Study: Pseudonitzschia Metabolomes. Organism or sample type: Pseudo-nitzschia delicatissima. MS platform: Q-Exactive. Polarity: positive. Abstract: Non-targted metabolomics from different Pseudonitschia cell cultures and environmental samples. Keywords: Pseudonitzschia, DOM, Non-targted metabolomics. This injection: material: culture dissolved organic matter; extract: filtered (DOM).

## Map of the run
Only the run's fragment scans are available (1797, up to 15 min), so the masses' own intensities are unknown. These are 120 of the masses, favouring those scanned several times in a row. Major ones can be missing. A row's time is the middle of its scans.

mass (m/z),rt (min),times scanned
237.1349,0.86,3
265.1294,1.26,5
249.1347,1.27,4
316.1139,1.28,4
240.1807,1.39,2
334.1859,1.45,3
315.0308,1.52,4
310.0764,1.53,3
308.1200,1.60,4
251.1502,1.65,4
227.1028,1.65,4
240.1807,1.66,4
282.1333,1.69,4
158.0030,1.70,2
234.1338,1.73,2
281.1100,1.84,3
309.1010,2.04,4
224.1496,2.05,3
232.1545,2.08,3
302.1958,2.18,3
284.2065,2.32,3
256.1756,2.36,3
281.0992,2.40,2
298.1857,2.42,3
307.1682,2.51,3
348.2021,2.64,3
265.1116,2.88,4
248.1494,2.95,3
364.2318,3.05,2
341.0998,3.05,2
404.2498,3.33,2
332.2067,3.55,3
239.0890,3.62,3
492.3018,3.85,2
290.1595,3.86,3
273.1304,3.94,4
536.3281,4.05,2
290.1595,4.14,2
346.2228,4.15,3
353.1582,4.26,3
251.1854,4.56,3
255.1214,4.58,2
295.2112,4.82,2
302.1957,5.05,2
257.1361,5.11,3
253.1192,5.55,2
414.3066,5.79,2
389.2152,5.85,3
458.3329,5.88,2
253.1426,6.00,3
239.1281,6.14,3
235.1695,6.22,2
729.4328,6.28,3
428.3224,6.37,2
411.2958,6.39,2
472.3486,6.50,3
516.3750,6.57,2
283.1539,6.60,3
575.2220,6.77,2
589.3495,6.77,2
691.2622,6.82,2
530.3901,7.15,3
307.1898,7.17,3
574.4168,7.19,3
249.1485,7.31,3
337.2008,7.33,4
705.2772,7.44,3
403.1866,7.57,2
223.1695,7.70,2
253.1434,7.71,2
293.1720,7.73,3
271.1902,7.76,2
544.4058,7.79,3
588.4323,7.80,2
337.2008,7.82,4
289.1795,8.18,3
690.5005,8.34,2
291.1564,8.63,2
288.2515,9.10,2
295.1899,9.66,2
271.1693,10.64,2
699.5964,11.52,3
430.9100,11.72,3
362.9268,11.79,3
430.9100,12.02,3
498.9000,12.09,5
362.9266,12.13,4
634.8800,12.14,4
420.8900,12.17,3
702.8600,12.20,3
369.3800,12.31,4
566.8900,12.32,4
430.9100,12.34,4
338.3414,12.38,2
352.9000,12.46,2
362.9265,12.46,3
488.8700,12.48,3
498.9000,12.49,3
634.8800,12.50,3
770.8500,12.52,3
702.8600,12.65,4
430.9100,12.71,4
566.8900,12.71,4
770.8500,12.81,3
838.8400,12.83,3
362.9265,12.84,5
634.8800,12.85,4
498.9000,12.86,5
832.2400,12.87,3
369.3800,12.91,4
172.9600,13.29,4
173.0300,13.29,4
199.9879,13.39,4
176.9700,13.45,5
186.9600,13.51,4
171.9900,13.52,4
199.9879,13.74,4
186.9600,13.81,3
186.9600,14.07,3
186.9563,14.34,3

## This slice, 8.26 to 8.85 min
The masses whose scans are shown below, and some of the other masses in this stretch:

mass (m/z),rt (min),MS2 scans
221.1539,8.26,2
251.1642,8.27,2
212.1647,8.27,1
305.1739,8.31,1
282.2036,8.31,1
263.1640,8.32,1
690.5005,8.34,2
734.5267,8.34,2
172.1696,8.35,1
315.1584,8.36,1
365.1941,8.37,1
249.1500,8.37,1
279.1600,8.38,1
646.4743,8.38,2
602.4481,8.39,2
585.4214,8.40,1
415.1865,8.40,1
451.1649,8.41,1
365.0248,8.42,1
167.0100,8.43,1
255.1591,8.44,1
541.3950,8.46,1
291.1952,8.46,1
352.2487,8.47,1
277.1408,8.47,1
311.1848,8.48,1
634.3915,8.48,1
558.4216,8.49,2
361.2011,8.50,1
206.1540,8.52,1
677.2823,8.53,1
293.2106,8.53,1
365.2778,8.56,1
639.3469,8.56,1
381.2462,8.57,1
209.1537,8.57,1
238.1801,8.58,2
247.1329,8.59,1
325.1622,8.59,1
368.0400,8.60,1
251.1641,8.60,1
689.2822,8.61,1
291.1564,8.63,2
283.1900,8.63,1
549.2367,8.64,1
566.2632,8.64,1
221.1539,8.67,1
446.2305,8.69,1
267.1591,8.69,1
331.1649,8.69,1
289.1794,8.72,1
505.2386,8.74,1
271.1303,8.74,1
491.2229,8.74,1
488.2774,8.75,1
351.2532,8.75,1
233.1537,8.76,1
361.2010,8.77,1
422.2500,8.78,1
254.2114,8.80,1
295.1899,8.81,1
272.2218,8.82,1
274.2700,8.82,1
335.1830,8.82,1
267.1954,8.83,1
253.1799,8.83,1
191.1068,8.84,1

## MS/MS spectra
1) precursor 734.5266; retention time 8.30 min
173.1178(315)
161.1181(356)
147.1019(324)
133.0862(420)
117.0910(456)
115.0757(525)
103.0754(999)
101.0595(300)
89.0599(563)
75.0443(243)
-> Ion formula probably C35H76NO14+. Estimated probability 0.65.
Fragment ions: m/z 75.0443 C3H7O2+; m/z 89.0599 C4H9O2+; m/z 101.0595 C5H9O2+; m/z 103.0754 C5H11O2+; m/z 115.0757 C6H11O2+; m/z 117.0910 C6H13O2+; m/z 133.0862 C6H13O3+; m/z 147.1019 C7H15O3+; m/z 161.1181 C8H17O3+; m/z 173.1178 C9H17O3+

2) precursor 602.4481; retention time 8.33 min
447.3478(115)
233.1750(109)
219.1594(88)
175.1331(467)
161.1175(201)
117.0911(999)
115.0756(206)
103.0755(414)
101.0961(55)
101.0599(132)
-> Ion C29H64NO11+, likely [M+NH4]+ of C29H60O11; structure open. Estimated probability 0.98.
Fragment ions: m/z 101.0599 C5H9O2+; m/z 101.0961 C6H13O+; m/z 103.0755 C5H11O2+; m/z 115.0756 C6H11O2+; m/z 117.0911 C6H13O2+; m/z 161.1175 C8H17O3+; m/z 175.1331 C9H19O3+; m/z 219.1594 C11H23O4+; m/z 233.1750 C12H25O4+

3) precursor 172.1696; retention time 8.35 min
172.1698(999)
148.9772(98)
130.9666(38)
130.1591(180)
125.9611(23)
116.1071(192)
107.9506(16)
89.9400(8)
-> Tentatively N,N-Dibutylacetamide, CCCCN(CCCC)C(C)=O (C10H21NO, [M+H]+). A better scan would help confirm this. Estimated probability 0.61.
Ranked candidates for C10H21NO [M+H]+: N,N-Dibutylacetamide, CCCCN(CCCC)C(C)=O, p=0.61; something else, p=0.39
Fragment ions: m/z 116.1071 C6H14NO+ (loss of C4H8); m/z 130.1591 C8H20N+ (loss of C2H2O); m/z 172.1698 C10H22NO+ (precursor)

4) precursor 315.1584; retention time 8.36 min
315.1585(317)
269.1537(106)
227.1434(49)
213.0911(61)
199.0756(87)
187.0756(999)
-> Tentatively CC(=O)c1ccc2c(c1)C(=O)CC1C(C)(C(=O)O)CCCC21C (C19H22O4, [M+H]+). Estimated probability 0.59. Likely class: Prenol lipids.
Ranked candidates for C19H22O4 [M+H]+: CC(=O)c1ccc2c(c1)C(=O)CC1C(C)(C(=O)O)CCCC21C, p=0.59; something else, p=0.41
Fragment ions: m/z 187.0756 C12H11O2+; m/z 199.0756 C13H11O2+; m/z 213.0911 C14H13O2+; m/z 227.1434 C16H19O+ (loss of C3H4O3); m/z 269.1537 C18H21O2+ (loss of CH2O2); m/z 315.1585 C19H23O4+ (precursor)

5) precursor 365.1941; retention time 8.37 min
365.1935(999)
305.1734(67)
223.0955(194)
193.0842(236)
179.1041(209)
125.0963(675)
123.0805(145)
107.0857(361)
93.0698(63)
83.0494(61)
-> Ion C18H30NaO6+, likely [M+Na]+ of C18H30O6; structure open. Estimated probability 0.84.
Fragment ions: m/z 83.0494 C5H7O+; m/z 93.0698 C7H9+; m/z 107.0857 C8H11+; m/z 123.0805 C8H11O+; m/z 125.0963 C8H13O+; m/z 179.1041 C9H16NaO2+; m/z 193.0842 C9H14NaO3+; m/z 305.1734 C16H26NaO4+ (loss of C2H4O2); m/z 365.1935 C18H30NaO6+ (precursor)

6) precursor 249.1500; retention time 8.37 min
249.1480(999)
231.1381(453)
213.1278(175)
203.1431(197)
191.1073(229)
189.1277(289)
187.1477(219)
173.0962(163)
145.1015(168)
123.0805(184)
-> Ion C15H21O3+, likely [M+H]+ of C15H20O3; structure open. Estimated probability 0.80. Likely class: Prenol lipids.
Fragment ions: m/z 123.0805 C8H11O+; m/z 145.1015 C11H13+; m/z 173.0962 C12H13O+ (loss of C3H8O2); m/z 187.1477 C14H19+ (loss of CH2O3); m/z 189.1277 C13H17O+ (loss of C2H4O2); m/z 191.1073 C12H15O2+ (loss of C3H6O); m/z 203.1431 C14H19O+ (loss of CH2O2); m/z 213.1278 C15H17O+ (loss of 2 H2O); m/z 231.1381 C15H19O2+ (loss of H2O); m/z 249.1480 C15H21O3+ (precursor)

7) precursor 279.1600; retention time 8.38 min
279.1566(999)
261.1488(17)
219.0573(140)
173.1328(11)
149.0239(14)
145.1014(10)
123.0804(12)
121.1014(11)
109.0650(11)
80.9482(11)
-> Precursor loses H2O to 261.1488. Small ions: 173.1328 C13H17+, 145.1014 C11H13+, 123.0804 C8H11O+, 121.1014 C9H13+, 109.0650 C7H9O+.

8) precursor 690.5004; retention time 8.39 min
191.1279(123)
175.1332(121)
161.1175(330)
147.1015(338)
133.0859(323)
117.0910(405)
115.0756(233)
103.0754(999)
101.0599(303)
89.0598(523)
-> Ion C33H72NO13+, likely [M+NH4]+ of C33H68O13; structure open. Estimated probability 0.76.
Fragment ions: m/z 89.0598 C4H9O2+; m/z 101.0599 C5H9O2+; m/z 103.0754 C5H11O2+; m/z 115.0756 C6H11O2+; m/z 117.0910 C6H13O2+; m/z 133.0859 C6H13O3+; m/z 147.1015 C7H15O3+; m/z 161.1175 C8H17O3+; m/z 175.1332 C9H19O3+; m/z 191.1279 C9H19O4+

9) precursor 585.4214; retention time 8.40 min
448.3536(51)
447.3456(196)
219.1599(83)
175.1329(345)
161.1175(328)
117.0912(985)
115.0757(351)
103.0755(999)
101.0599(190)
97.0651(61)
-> Appears at about the same time as scan 2, and together they fit one molecule, C29H60O11, as [M+NH4]+ there and [M+H]+ here. That would make the ion C29H61O11+.
Ranked candidates for C29H60O11 [M+H]+: CCOCC(O)COC(C)COC(C)COC(C)COC(C)COC(C)COC(C)COC(C)COC(C)CO, p=0.16; CC(O)COC(C)COC(C)COC(C)COC(C)COC(C)COC(C)COC(C)COC(C)COCCO (in silico), p=0.09; CC(CO)OCC(C)OCC(C)OCC(C)OCC(C)OCC(C)OCC(C)OCC(C)OCC(C)OCCO (in silico), p=0.03; something else, p=0.72
Fragment ions: m/z 97.0651 C6H9O+; m/z 101.0599 C5H9O2+; m/z 103.0755 C5H11O2+; m/z 115.0757 C6H11O2+; m/z 117.0912 C6H13O2+; m/z 161.1175 C8H17O3+; m/z 175.1329 C9H19O3+; m/z 219.1599 C11H23O4+

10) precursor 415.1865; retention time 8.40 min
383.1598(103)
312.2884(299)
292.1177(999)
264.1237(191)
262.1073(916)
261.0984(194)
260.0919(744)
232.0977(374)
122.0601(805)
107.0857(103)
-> Ion C22H27N2O6+, likely [M+H]+ of C22H26N2O6; structure open. Estimated probability 0.97.
Fragment ions: m/z 107.0857 C8H11+; m/z 122.0601 C7H8NO+; m/z 232.0977 C13H14NO3+; m/z 260.0919 C14H14NO4+; m/z 262.1073 C14H16NO4+; m/z 264.1237 C14H18NO4+; m/z 292.1177 C15H18NO5+; m/z 383.1598 C21H23N2O5+ (loss of CH4O)

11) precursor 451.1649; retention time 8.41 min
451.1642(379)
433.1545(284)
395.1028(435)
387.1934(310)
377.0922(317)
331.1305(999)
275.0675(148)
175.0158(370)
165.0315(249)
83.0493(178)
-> Precursor loses H2O to 433.1545, C4H8 to 395.1028. Ranked ion formulas (unconfirmed): C19H33O8P2+ 0.70. Top candidate: [M+H]+ of C19H32O8P2. Assuming C19H33O8P2+: fragments: 433.1545 C19H31O7P2+, 395.1028 C15H25O8P2+, 377.0922 C15H23O7P2+, 175.0158 C6H8O4P+, 165.0315 C5H10O4P+, 83.0493 C5H7O+.

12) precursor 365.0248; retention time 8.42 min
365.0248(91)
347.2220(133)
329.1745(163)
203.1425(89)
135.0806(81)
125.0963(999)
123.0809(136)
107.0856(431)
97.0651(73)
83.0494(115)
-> Small ions: 135.0806 C9H11O+, 125.0963 C8H13O+, 123.0809 C8H11O+, 107.0856 C8H11+, 97.0651 C6H9O+, 83.0494 C5H7O+.

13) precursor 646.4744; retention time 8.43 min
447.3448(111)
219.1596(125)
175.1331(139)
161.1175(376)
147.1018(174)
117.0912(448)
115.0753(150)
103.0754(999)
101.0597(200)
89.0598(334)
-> Ion C31H68NO12+, likely [M+NH4]+ of C31H64O12; structure open. Estimated probability 0.83.
Fragment ions: m/z 89.0598 C4H9O2+; m/z 101.0597 C5H9O2+; m/z 103.0754 C5H11O2+; m/z 115.0753 C6H11O2+; m/z 117.0912 C6H13O2+; m/z 147.1018 C7H15O3+; m/z 161.1175 C8H17O3+; m/z 175.1331 C9H19O3+; m/z 219.1596 C11H23O4+

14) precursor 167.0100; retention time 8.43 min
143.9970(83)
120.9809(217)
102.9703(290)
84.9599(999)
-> Reads as calcium adduct ion (CaC3H8N2O2Na+). Estimated probability 0.86.

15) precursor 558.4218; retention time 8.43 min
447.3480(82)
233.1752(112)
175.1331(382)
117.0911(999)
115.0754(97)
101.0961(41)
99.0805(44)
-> Tentatively PPG (9), CC(O)COC(C)COC(C)COC(C)COC(C)COC(C)COC(C)COC(C)COC(C)CO (C27H56O10, [M+NH4]+). Estimated probability 0.67. Likely class: Organooxygen compounds.
Ranked candidates for C27H56O10 [M+NH4]+: PPG (9), CC(O)COC(C)COC(C)COC(C)COC(C)COC(C)COC(C)COC(C)COC(C)CO, p=0.67; something else, p=0.33
Fragment ions: m/z 99.0805 C6H11O+; m/z 101.0961 C6H13O+; m/z 115.0754 C6H11O2+; m/z 117.0911 C6H13O2+; m/z 175.1331 C9H19O3+; m/z 233.1752 C12H25O4+

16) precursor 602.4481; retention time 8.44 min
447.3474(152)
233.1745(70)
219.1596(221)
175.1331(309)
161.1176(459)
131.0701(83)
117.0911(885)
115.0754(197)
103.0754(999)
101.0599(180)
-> Ion C29H64NO11+, likely [M+NH4]+ of C29H60O11; structure open. Estimated probability 0.98.
Fragment ions: m/z 101.0599 C5H9O2+; m/z 103.0754 C5H11O2+; m/z 115.0754 C6H11O2+; m/z 117.0911 C6H13O2+; m/z 131.0701 C6H11O3+; m/z 161.1176 C8H17O3+; m/z 175.1331 C9H19O3+; m/z 219.1596 C11H23O4+; m/z 233.1745 C12H25O4+

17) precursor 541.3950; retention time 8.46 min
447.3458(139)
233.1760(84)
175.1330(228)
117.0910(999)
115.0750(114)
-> Appears at about the same time as scan 15, and together they fit one molecule, C27H56O10, as [M+NH4]+ there and [M+H]+ here. Tentatively PPG (9), CC(O)COC(C)COC(C)COC(C)COC(C)COC(C)COC(C)COC(C)COC(C)CO (C27H56O10, [M+H]+). Estimated probability 0.67. Likely class: Organooxygen compounds.
Ranked candidates for C27H56O10 [M+H]+: PPG (9), CC(O)COC(C)COC(C)COC(C)COC(C)COC(C)COC(C)COC(C)COC(C)CO, p=0.67; something else, p=0.33
Fragment ions: m/z 115.0750 C6H11O2+; m/z 117.0910 C6H13O2+; m/z 175.1330 C9H19O3+; m/z 233.1760 C12H25O4+

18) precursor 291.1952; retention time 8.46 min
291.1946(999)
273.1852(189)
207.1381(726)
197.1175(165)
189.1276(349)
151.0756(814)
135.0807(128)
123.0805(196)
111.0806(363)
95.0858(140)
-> The ion is C18H27O3+. Estimated probability 0.99.
Fragment ions: m/z 95.0858 C7H11+; m/z 111.0806 C7H11O+; m/z 123.0805 C8H11O+; m/z 135.0807 C9H11O+; m/z 151.0756 C9H11O2+; m/z 189.1276 C13H17O+; m/z 197.1175 C11H17O3+ (loss of C7H10); m/z 207.1381 C13H19O2+ (loss of C5H8O); m/z 273.1852 C18H25O2+ (loss of H2O); m/z 291.1946 C18H27O3+ (precursor)

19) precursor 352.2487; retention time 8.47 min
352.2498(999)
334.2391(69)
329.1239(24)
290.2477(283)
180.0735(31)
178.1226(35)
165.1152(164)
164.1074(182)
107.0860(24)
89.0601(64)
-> The ion is C20H34NO4+. Estimated probability 1.00.
Fragment ions: m/z 107.0860 C8H11+; m/z 164.1074 C10H14NO+; m/z 165.1152 C10H15NO+•; m/z 178.1226 C11H16NO+; m/z 290.2477 C19H32NO+ (loss of CH2O3); m/z 334.2391 C20H32NO3+ (loss of H2O); m/z 352.2498 C20H34NO4+ (precursor)

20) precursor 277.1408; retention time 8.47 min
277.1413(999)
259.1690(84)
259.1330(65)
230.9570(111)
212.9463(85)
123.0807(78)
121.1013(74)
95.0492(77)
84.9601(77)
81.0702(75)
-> Ion C14H22NaO4+, likely [M+Na]+ of C14H22O4; structure open. Another ion of the same compound would help confirm this. Estimated probability 0.83.
Fragment ions: m/z 81.0702 C6H9+; m/z 95.0492 C6H7O+; m/z 121.1013 C9H13+; m/z 123.0807 C8H11O+; m/z 277.1413 C14H22NaO4+ (precursor)

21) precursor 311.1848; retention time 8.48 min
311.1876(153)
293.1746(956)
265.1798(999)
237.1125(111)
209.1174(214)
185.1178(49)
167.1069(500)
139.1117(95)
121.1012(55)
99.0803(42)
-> Ion formula probably C17H27O5+. A better scan would help confirm this. Estimated probability 0.89.
Fragment ions: m/z 99.0803 C6H11O+; m/z 121.1012 C9H13+; m/z 139.1117 C9H15O+; m/z 167.1069 C10H15O2+; m/z 185.1178 C10H17O3+; m/z 209.1174 C12H17O3+; m/z 237.1125 C13H17O4+ (loss of C4H10O); m/z 265.1798 C16H25O3+ (loss of CH2O2); m/z 293.1746 C17H25O4+ (loss of H2O); m/z 311.1876 C17H27O5+ (precursor)

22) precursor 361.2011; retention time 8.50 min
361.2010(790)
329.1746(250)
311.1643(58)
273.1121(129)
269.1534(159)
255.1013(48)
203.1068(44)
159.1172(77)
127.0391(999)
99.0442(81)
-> The ion is C21H29O5+. Estimated probability 0.98.
Fragment ions: m/z 99.0442 C5H7O2+; m/z 127.0391 C6H7O3+; m/z 159.1172 C12H15+; m/z 203.1068 C13H15O2+; m/z 269.1534 C18H21O2+ (loss of C3H8O3); m/z 273.1121 C16H17O4+ (loss of C5H12O); m/z 311.1643 C20H23O3+; m/z 329.1746 C20H25O4+ (loss of CH4O); m/z 361.2010 C21H29O5+ (precursor)

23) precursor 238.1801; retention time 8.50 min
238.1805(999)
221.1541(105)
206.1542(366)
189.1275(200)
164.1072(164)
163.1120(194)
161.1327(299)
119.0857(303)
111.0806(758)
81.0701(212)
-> The ion is C14H24NO2+. Estimated probability 0.95.
Fragment ions: m/z 81.0701 C6H9+; m/z 111.0806 C7H11O+; m/z 119.0857 C9H11+; m/z 161.1327 C12H17+ (loss of C2H7NO2); m/z 163.1120 C11H15O+ (loss of C3H9NO); m/z 164.1072 C10H14NO+ (loss of C4H10O); m/z 189.1275 C13H17O+; m/z 206.1542 C13H20NO+ (loss of CH4O); m/z 221.1541 C14H21O2+ (loss of NH3); m/z 238.1805 C14H24NO2+ (precursor)

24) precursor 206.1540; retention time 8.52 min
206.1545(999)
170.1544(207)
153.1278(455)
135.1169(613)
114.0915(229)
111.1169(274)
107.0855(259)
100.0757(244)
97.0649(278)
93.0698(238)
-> The ion is C13H20NO+. Estimated probability 0.95.
Fragment ions: m/z 93.0698 C7H9+; m/z 97.0649 C6H9O+; m/z 100.0757 C5H10NO+; m/z 107.0855 C8H11+ (loss of C5H9NO); m/z 111.1169 C8H15+ (loss of C5H5NO); m/z 114.0915 C6H12NO+ (loss of C7H8); m/z 135.1169 C10H15+ (loss of C3H5NO); m/z 153.1278 C10H17O+ (loss of C3H3N); m/z 206.1545 C13H20NO+ (precursor)

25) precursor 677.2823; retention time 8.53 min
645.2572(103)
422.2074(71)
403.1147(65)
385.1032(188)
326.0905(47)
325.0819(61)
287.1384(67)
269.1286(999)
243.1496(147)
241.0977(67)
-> Ion formula probably C35H41N4O10+. Another ion of the same compound would help confirm this. Estimated probability 0.75.
Fragment ions: m/z 241.0977 C14H13N2O2+; m/z 243.1496 C15H19N2O+; m/z 269.1286 C16H17N2O2+; m/z 287.1384 C16H19N2O3+; m/z 325.0819 C17H13N2O5+; m/z 385.1032 C19H17N2O7+; m/z 403.1147 C19H19N2O8+; m/z 422.2074 C24H28N3O4+; m/z 645.2572 C34H37N4O9+ (loss of CH4O)

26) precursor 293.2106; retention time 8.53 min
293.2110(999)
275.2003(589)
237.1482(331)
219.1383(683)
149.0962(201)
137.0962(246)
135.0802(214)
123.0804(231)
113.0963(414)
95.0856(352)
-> The ion is C18H29O3+. Estimated probability 0.99.
Fragment ions: m/z 95.0856 C7H11+; m/z 113.0963 C7H13O+; m/z 123.0804 C8H11O+; m/z 135.0802 C9H11O+; m/z 137.0962 C9H13O+; m/z 149.0962 C10H13O+; m/z 219.1383 C14H19O2+ (loss of C4H10O); m/z 237.1482 C14H21O3+ (loss of C4H8); m/z 275.2003 C18H27O2+ (loss of H2O); m/z 293.2110 C18H29O3+ (precursor)

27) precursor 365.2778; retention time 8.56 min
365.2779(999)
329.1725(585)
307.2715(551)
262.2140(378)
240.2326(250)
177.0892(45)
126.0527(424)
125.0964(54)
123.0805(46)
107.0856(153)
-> Ion formula probably C19H38N2NaO3+. This spectrum alone may not be enough to confirm it. Estimated probability 0.66.
Fragment ions: m/z 107.0856 C8H11+; m/z 123.0805 C8H11O+; m/z 125.0964 C8H13O+; m/z 126.0527 C4H9NNaO2+; m/z 177.0892 C9H14NaO2+; m/z 240.2326 C15H30NO+; m/z 262.2140 C15H29NNaO+; m/z 307.2715 C17H36N2NaO+ (loss of C2H2O2); m/z 365.2779 C19H38N2NaO3+ (precursor)

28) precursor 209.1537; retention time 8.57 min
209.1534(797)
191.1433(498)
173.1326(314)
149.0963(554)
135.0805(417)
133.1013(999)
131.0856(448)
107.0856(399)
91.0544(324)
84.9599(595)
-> The ion is C13H21O2+. Estimated probability 1.00.
Fragment ions: m/z 91.0544 C7H7+; m/z 107.0856 C8H11+; m/z 131.0856 C10H11+; m/z 133.1013 C10H13+ (loss of C3H8O2); m/z 135.0805 C9H11O+ (loss of C4H10O); m/z 149.0963 C10H13O+ (loss of C3H8O); m/z 173.1326 C13H17+ (loss of 2 H2O); m/z 191.1433 C13H19O+ (loss of H2O); m/z 209.1534 C13H21O2+ (precursor)

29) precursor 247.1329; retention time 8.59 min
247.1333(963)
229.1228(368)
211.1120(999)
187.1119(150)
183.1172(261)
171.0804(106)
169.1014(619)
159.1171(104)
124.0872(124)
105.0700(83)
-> The ion is C15H19O3+. Estimated probability 1.00.
Fragment ions: m/z 105.0700 C8H9+; m/z 159.1171 C12H15+ (loss of C3H4O3); m/z 169.1014 C13H13+ (loss of C2H6O3); m/z 171.0804 C12H11O+ (loss of C3H8O2); m/z 183.1172 C14H15+ (loss of CH2O2 + H2O); m/z 187.1119 C13H15O+ (loss of C2H4O2); m/z 211.1120 C15H15O+ (loss of 2 H2O); m/z 229.1228 C15H17O2+ (loss of H2O); m/z 247.1333 C15H19O3+ (precursor)

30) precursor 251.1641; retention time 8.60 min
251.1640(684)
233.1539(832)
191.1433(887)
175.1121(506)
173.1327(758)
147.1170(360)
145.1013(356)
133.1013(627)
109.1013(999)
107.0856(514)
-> Ion C15H23O3+, likely [M+H]+ of C15H22O3; structure open. Estimated probability 0.87.
Fragment ions: m/z 107.0856 C8H11+; m/z 109.1013 C8H13+; m/z 133.1013 C10H13+; m/z 145.1013 C11H13+; m/z 147.1170 C11H15+; m/z 173.1327 C13H17+ (loss of C2H6O3); m/z 175.1121 C12H15O+ (loss of C3H8O2); m/z 191.1433 C13H19O+ (loss of C2H4O2); m/z 233.1539 C15H21O2+ (loss of H2O); m/z 251.1640 C15H23O3+ (precursor)

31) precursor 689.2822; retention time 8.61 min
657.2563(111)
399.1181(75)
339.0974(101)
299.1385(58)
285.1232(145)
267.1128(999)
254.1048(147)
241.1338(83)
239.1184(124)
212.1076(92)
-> Ion formula probably C36H41N4O10+. Estimated probability 0.69.
Fragment ions: m/z 212.1076 C14H14NO+; m/z 239.1184 C15H15N2O+; m/z 241.1338 C15H17N2O+; m/z 254.1048 C15H14N2O2+•; m/z 267.1128 C16H15N2O2+; m/z 285.1232 C16H17N2O3+; m/z 299.1385 C17H19N2O3+; m/z 339.0974 C18H15N2O5+; m/z 399.1181 C20H19N2O7+; m/z 657.2563 C35H37N4O9+ (loss of CH4O)

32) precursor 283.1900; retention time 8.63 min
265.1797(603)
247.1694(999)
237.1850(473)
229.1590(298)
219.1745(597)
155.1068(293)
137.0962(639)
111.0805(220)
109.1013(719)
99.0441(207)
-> The ion is C16H27O4+. Estimated probability 1.00.
Fragment ions: m/z 99.0441 C5H7O2+; m/z 109.1013 C8H13+; m/z 111.0805 C7H11O+; m/z 137.0962 C9H13O+; m/z 155.1068 C9H15O2+; m/z 219.1745 C15H23O+ (loss of CH2O2 + H2O); m/z 229.1590 C16H21O+ (loss of 3 H2O); m/z 237.1850 C15H25O2+ (loss of CH2O2); m/z 247.1694 C16H23O2+ (loss of 2 H2O); m/z 265.1797 C16H25O3+ (loss of H2O)

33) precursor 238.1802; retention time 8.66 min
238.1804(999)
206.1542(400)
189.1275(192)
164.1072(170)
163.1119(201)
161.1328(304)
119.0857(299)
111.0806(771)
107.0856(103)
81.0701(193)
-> The ion is C14H24NO2+. Estimated probability 0.95.
Fragment ions: m/z 81.0701 C6H9+; m/z 107.0856 C8H11+; m/z 111.0806 C7H11O+; m/z 119.0857 C9H11+; m/z 161.1328 C12H17+ (loss of C2H7NO2); m/z 163.1119 C11H15O+ (loss of C3H9NO); m/z 164.1072 C10H14NO+ (loss of C4H10O); m/z 189.1275 C13H17O+; m/z 206.1542 C13H20NO+ (loss of CH4O); m/z 238.1804 C14H24NO2+ (precursor)

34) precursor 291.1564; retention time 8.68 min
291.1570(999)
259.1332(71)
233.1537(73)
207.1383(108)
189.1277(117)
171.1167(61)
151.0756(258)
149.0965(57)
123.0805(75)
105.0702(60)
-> Ion C15H24NaO4+, likely [M+Na]+ of C15H24O4; structure open. Estimated probability 0.80.
Fragment ions: m/z 105.0702 C8H9+; m/z 123.0805 C8H11O+; m/z 149.0965 C10H13O+; m/z 151.0756 C9H11O2+; m/z 171.1167 C13H15+; m/z 189.1277 C13H17O+; m/z 207.1383 C13H19O2+ (loss of C2H5NaO2); m/z 233.1537 C15H21O2+; m/z 291.1570 C15H24NaO4+ (precursor)

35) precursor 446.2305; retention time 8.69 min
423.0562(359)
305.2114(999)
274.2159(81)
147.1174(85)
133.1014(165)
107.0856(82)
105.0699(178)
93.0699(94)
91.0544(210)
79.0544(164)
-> Level 3: LPE 16:4 | C21H36NO7P | [M+H]+.
Fragment ions: m/z 79.0544 C6H7+; m/z 91.0544 C7H7+; m/z 93.0699 C7H9+; m/z 105.0699 C8H9+; m/z 107.0856 C8H11+; m/z 133.1014 C10H13+; m/z 147.1174 C11H15+; m/z 274.2159 C18H28NO+; m/z 305.2114 C19H29O3+

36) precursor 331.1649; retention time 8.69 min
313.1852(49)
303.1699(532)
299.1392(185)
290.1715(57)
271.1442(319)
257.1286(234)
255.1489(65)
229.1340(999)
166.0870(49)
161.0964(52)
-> Ion C18H23N2O4+, likely [M+H]+ of C18H22N2O4; structure open. Estimated probability 0.85.
Fragment ions: m/z 161.0964 C11H13O+; m/z 166.0870 C9H12NO2+; m/z 229.1340 C14H17N2O+; m/z 255.1489 C16H19N2O+ (loss of C2H4O3); m/z 257.1286 C15H17N2O2+ (loss of C3H6O2); m/z 271.1442 C16H19N2O2+ (loss of C2H4O2); m/z 299.1392 C17H19N2O3+ (loss of CH4O); m/z 303.1699 C17H23N2O3+ (loss of CO)

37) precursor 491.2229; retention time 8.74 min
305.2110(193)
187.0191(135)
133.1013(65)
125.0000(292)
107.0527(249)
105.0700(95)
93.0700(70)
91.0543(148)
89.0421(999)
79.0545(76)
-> Small ions: 133.1013 C10H13+, 105.0700 C8H9+, 93.0700 C7H9+, 91.0543 C7H7+, 79.0545 C6H7+.

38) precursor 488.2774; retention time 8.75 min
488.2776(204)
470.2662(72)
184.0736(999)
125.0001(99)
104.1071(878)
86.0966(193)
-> Lipid: LPC 16:4 (C24H42NO7P, [M+H]+).
Fragment ions: m/z 86.0966 C5H12N+; m/z 104.1071 C5H14NO+; m/z 125.0001 C2H6O4P+; m/z 184.0736 C5H15NO4P+; m/z 470.2662 C24H41NO6P+ (loss of H2O); m/z 488.2776 C24H43NO7P+ (precursor)

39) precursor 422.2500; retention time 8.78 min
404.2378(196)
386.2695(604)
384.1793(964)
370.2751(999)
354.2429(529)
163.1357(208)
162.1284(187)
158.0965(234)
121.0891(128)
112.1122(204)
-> Small ions: 162.1284 C11H16N+, 158.0965 C11H12N+, 112.1122 C7H14N+.

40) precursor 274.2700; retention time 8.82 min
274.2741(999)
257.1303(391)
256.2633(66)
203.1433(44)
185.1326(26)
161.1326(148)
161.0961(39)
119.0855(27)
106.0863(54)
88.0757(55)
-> Unknown.

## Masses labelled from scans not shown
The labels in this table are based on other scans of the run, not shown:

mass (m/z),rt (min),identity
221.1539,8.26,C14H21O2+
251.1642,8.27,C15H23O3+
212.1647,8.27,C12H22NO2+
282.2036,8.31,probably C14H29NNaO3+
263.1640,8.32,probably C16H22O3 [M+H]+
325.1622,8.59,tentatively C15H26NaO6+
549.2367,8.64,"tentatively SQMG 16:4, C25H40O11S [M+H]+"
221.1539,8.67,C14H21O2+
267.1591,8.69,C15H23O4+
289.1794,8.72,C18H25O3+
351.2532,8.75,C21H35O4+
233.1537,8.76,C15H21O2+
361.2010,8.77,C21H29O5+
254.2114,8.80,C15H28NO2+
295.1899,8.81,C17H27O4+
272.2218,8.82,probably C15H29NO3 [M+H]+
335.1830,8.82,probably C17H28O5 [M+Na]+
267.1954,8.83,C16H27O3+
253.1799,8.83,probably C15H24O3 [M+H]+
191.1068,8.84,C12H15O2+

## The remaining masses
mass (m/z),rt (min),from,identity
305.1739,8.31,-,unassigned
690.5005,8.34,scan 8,probably C33H68O13 [M+NH4]+
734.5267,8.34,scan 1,tentatively C35H76NO14+
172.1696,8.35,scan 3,"tentatively N,N-Dibutylacetamide, C10H21NO [M+H]+, usually a lab contaminant"
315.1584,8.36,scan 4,"tentatively CC(=O)c1ccc2c(c1)C(=O)CC1C(C)(C(=O)O)CCCC21C, C19H22O4 [M+H]+"
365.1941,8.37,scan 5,probably C18H30O6 [M+Na]+
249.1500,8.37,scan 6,probably C15H20O3 [M+H]+
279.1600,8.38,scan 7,unassigned
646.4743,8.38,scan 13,probably C31H64O12 [M+NH4]+
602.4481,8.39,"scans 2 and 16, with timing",probably [M+NH4]+ of the molecule that gives 585.4214 (C29H60O11)
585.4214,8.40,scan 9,probably C29H60O11 [M+H]+
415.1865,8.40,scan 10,probably C22H26N2O6 [M+H]+
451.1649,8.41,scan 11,unassigned
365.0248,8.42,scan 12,unassigned
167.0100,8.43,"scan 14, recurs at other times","probably a calcium adduct ion (perhaps background, or a peak's tail)"
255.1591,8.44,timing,probably [M+H]+ of the molecule that gives 277.1408 (C14H22O4)
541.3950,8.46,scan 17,"tentatively PPG (9), C27H56O10 [M+H]+, usually a lab contaminant"
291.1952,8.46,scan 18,C18H27O3+
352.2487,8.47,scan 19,C20H34NO4+
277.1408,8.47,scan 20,probably C14H22O4 [M+Na]+
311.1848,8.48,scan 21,tentatively C17H27O5+
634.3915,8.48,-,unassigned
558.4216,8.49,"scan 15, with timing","probably [M+NH4]+ of the molecule that gives 541.3950 (tentatively PPG (9)), usually a lab contaminant"
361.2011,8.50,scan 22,C21H29O5+
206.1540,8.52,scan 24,C13H20NO+
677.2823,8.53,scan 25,tentatively C35H41N4O10+
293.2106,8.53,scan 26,C18H29O3+
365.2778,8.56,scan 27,tentatively C19H38N2NaO3+
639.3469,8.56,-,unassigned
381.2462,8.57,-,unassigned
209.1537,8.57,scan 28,C13H21O2+
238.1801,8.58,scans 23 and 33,C14H24NO2+
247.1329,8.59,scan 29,C15H19O3+
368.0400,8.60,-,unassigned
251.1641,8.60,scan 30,probably C15H22O3 [M+H]+
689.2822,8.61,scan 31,tentatively C36H41N4O10+
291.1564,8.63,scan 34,probably C15H24O4 [M+Na]+
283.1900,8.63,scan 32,C16H27O4+
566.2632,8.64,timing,probably [M+NH4]+ of the molecule that gives 549.2367 (tentatively SQMG 16:4)
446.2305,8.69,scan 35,"LPE 16:4, C21H36NO7P [M+H]+"
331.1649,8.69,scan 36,probably C18H22N2O4 [M+H]+
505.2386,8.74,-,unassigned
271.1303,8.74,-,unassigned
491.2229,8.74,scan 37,unassigned
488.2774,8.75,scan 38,"LPC 16:4, C24H42NO7P [M+H]+"
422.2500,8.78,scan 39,unassigned
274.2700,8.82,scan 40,unassigned

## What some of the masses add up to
- At 8.40 min, 2 masses probably come from one molecule, C29H60O11: 585.4214 [M+H]+ and 602.4481 [M+NH4]+.
- At 8.46 min, 2 masses probably come from one molecule, tentatively PPG (9) (C27H56O10), usually a lab contaminant: 541.3950 [M+H]+ and 558.4216 [M+NH4]+.
- At 8.47 min, 2 masses probably come from one molecule, C14H22O4: 277.1408 [M+Na]+ and 255.1591 [M+H]+.
- At 8.64 min, 2 masses probably come from one molecule, tentatively SQMG 16:4 (C25H40O11S): 549.2367 [M+H]+ and 566.2632 [M+NH4]+.